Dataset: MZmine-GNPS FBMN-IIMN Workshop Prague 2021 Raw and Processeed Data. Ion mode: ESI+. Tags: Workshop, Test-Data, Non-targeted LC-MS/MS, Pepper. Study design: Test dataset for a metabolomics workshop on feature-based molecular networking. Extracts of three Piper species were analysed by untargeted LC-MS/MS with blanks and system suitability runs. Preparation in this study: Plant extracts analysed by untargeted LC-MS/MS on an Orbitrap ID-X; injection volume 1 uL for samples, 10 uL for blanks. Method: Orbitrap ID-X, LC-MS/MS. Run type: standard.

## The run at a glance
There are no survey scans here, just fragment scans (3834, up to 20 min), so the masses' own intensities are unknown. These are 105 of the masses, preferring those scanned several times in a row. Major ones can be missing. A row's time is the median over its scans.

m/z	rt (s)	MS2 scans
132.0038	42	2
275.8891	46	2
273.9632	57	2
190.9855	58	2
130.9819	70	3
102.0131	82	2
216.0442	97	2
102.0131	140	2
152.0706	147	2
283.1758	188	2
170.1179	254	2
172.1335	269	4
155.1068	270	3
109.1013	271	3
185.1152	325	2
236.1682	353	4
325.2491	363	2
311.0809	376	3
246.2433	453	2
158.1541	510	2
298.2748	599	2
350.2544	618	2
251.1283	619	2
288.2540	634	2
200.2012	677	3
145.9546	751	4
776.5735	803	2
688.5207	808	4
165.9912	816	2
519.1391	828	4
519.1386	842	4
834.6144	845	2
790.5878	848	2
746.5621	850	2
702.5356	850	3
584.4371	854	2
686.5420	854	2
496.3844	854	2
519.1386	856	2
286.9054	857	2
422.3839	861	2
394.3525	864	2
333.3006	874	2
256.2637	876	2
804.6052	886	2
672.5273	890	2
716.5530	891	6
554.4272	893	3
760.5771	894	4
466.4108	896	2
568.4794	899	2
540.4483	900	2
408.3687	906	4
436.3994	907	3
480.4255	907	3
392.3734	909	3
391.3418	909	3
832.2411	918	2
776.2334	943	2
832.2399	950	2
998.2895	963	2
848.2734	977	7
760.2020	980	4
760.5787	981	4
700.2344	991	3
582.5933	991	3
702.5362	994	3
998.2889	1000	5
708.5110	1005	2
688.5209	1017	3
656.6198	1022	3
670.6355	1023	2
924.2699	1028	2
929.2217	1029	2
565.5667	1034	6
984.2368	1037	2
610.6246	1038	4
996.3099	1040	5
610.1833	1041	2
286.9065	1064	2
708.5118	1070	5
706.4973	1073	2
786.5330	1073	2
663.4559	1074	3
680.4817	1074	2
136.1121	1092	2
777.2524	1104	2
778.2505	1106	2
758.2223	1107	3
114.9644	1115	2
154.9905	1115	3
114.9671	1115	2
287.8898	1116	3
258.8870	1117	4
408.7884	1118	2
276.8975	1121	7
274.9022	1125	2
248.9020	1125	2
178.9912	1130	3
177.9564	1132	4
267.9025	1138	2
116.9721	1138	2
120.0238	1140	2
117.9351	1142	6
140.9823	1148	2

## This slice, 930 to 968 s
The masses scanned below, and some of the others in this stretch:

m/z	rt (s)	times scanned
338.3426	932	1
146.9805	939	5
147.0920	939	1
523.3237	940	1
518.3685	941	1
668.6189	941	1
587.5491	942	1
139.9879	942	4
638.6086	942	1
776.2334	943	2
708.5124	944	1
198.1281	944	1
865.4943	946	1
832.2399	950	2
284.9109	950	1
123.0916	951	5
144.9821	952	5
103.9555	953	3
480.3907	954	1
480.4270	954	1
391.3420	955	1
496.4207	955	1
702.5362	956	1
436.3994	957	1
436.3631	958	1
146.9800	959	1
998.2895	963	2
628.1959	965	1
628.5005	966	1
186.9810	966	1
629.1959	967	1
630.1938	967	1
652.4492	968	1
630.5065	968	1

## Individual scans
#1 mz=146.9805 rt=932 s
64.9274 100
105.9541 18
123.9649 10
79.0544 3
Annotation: Reads as inorganic or metal-containing ion. This scan alone may not settle the call.

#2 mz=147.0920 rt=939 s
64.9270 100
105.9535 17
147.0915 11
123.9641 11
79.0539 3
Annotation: Best ion formula, uncertain: C9H11N2+. The call may need more than this one scan. Much of the strong signal is not assigned to this ion.

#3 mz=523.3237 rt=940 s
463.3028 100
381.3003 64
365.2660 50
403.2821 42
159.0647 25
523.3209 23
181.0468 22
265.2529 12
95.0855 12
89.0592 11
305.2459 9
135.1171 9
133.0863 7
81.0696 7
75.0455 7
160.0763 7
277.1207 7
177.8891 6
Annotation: Losses from the precursor: C2H4O2 to 463.3028. Ion C27H48NaO8+, likely [M+Na]+ of C27H48O8; structure open.

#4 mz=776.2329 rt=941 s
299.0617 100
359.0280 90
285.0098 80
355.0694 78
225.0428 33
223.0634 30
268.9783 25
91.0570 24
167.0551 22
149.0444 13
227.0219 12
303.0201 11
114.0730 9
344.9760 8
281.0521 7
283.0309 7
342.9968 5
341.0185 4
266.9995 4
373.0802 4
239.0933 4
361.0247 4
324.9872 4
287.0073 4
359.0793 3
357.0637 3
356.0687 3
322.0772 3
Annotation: Reads as siloxane background ion.

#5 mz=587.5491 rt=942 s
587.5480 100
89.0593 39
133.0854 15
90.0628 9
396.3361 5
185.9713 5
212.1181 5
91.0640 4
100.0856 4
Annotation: [M+Na]+ of C36H72N2O2; a weak lead is N-[2-(hexadecanoylamino)ethyl]octadecanamide, CCCCCCCCCCCCCCCCCC(=O)NCCNC(=O)CCCCCCCCCCCCCCC or something close to it. This ion alone may not settle the call.

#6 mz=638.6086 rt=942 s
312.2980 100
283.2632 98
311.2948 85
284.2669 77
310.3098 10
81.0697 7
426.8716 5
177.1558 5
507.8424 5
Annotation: Fragment formulas: 311.2948 C20H39O2+, 310.3098 C20H40NO+, 283.2632 C18H35O2+. Best ion formula, uncertain: C40H80NO4+.

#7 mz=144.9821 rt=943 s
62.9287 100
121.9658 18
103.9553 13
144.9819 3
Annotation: Reads as inorganic or metal-containing ion.

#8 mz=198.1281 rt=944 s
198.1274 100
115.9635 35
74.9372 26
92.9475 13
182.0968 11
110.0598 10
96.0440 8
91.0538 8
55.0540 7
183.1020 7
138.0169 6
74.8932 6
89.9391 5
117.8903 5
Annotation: Best ion formula, uncertain: C14H16N+. The call may need more than this one scan.

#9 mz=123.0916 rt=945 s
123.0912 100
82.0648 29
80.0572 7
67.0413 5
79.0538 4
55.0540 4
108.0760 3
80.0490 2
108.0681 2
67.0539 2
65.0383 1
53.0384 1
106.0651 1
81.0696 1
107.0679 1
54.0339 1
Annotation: Candidate ion formulas, none certain: C7H11N2+, score 0.88. If right, neutral C7H10N2, [M+H]+. Under C7H11N2+: assigned ions: 82.0648 C5H8N+, 79.0538 C6H7+. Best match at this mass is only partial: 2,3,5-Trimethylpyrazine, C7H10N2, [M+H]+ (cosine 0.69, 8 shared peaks).

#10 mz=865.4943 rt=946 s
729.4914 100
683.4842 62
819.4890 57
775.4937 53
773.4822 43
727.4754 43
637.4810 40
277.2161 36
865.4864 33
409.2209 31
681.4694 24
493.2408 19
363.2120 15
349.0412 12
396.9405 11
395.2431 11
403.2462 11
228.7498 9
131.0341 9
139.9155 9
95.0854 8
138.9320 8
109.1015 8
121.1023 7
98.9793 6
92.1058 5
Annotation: Losses from the precursor: CH2O2 to 819.4890.

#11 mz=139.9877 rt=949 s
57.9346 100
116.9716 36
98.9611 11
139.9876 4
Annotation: Reads as inorganic or metal-containing ion.

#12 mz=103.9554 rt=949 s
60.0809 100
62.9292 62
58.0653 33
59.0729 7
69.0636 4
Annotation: Unassigned.

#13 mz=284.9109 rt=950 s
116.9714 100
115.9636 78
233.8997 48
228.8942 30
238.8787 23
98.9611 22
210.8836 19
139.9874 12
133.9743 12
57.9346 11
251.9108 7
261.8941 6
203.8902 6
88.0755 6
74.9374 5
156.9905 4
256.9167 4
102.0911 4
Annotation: Reads as inorganic or metal-containing ion.

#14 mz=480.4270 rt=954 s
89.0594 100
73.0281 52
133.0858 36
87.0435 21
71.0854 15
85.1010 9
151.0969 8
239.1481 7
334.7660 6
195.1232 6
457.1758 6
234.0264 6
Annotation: Assigned ions: 239.1481 C10H23O6+, 151.0969 C6H15O4+, 87.0435 C4H7O2+, 85.1010 C6H13+, 73.0281 C3H5O2+, 71.0854 C5H11+. Best ion formula, uncertain: C26H58NO6+.
Structure candidates for C26H54O6 [M+NH4]+, most likely first: 2-[2-[2-[2-(2-hexadecoxyethoxy)ethoxy]ethoxy]ethoxy]ethanol, CCCCCCCCCCCCCCCCOCCOCCOCCOCCOCCO (11%); something else (89%)

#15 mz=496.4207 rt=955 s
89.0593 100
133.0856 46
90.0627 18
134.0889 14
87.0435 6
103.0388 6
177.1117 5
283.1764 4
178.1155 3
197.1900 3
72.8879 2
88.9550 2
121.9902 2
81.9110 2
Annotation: Peaks explained: 103.0388 C4H7O3+, 87.0435 C4H7O2+. Ion C26H58NO7+, likely [M+NH4]+ of C26H54O7; structure open.

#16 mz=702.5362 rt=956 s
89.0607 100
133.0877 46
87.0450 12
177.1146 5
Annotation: Best ion formula, uncertain: C35H76NO12+.

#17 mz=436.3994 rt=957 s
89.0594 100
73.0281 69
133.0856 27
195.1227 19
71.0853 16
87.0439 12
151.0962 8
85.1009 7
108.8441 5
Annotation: Fragments: 195.1227 C8H19O5+, 151.0962 C6H15O4+, 87.0439 C4H7O2+, 85.1009 C6H13+, 73.0281 C3H5O2+, 71.0853 C5H11+. [M+NH4]+ of C24H50O5; a weak lead is 2-[2-[2-(2-hexadecoxyethoxy)ethoxy]ethoxy]ethanol, CCCCCCCCCCCCCCCCOCCOCCOCCOCCO or something close to it.

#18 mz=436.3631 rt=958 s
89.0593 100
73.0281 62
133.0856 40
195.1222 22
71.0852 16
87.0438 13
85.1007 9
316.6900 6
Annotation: Assigned ions: 195.1222 C8H19O5+, 87.0438 C4H7O2+, 85.1007 C6H13+, 73.0281 C3H5O2+, 71.0852 C5H11+. Ion C23H50NO6+, likely [M+NH4]+ of C23H46O6; structure open. Class: Carboxylic acids and derivatives.
Structure candidates for C23H46O6 [M+NH4]+, most likely first: CCCCCCCCCCCCCCOCCOCCOCCOCCOC=O (in silico) (21%); something else (79%)

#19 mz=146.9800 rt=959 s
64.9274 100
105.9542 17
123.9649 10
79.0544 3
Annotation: Reads as inorganic or metal-containing ion. This scan alone may not settle the call.

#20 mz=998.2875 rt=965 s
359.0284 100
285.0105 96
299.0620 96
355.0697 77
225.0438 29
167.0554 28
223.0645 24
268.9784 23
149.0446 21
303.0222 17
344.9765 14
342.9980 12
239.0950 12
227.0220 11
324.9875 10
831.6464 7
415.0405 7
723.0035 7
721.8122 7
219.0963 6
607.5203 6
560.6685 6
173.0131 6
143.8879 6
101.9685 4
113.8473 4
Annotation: Reads as siloxane background ion.

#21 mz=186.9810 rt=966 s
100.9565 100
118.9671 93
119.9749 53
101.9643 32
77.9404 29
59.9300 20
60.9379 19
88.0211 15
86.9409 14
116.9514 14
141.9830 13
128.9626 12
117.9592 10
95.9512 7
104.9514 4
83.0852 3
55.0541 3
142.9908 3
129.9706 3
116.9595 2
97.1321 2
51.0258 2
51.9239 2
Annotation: Reads as inorganic or metal-containing ion.

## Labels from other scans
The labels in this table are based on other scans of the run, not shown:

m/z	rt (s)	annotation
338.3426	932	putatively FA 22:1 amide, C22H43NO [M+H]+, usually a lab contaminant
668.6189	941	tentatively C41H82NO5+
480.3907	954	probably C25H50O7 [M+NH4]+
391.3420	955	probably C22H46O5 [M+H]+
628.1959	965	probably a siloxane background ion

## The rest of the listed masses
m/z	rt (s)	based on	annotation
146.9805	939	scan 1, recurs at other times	probably an inorganic or metal-containing ion (perhaps background, or a peak's tail)
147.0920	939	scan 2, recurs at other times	tentatively C9H11N2+ (the spectrum may be mixed) (perhaps background, or a peak's tail)
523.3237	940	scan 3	probably C27H48O8 [M+Na]+
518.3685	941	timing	probably [M+NH4]+ of the molecule that gives 523.3237 (C27H48O8)
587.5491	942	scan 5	tentatively N-[2-(hexadecanoylamino)ethyl]octadecanamide or an isomer, C36H72N2O2 [M+Na]+, usually a lab contaminant
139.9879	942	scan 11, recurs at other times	probably an inorganic or metal-containing ion (perhaps background, or a peak's tail)
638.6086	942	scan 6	tentatively C40H80NO4+
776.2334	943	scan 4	probably a siloxane background ion
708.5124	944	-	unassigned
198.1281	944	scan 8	tentatively C14H16N+
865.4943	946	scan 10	unassigned
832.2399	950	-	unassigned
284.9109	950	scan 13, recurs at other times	probably an inorganic or metal-containing ion (perhaps background, or a peak's tail)
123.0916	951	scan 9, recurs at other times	unassigned (perhaps background, or a peak's tail)
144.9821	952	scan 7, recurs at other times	probably an inorganic or metal-containing ion (perhaps background, or a peak's tail)
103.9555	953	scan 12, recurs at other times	unassigned (perhaps background, or a peak's tail)
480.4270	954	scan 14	tentatively C26H58NO6+
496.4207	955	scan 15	probably C26H54O7 [M+NH4]+
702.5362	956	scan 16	tentatively C35H76NO12+
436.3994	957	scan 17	tentatively 2-[2-[2-(2-hexadecoxyethoxy)ethoxy]ethoxy]ethanol or an isomer, C24H50O5 [M+NH4]+, usually a lab contaminant
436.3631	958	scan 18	probably C23H46O6 [M+NH4]+
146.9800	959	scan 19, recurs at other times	probably an inorganic or metal-containing ion (perhaps background, or a peak's tail)
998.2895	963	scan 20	probably a siloxane background ion
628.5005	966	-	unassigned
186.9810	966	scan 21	probably an inorganic or metal-containing ion
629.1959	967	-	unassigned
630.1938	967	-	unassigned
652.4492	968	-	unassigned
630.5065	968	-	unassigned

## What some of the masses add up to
- At 940 s, 2 masses probably come from one molecule, C27H48O8: 523.3237 [M+Na]+ and 518.3685 [M+NH4]+.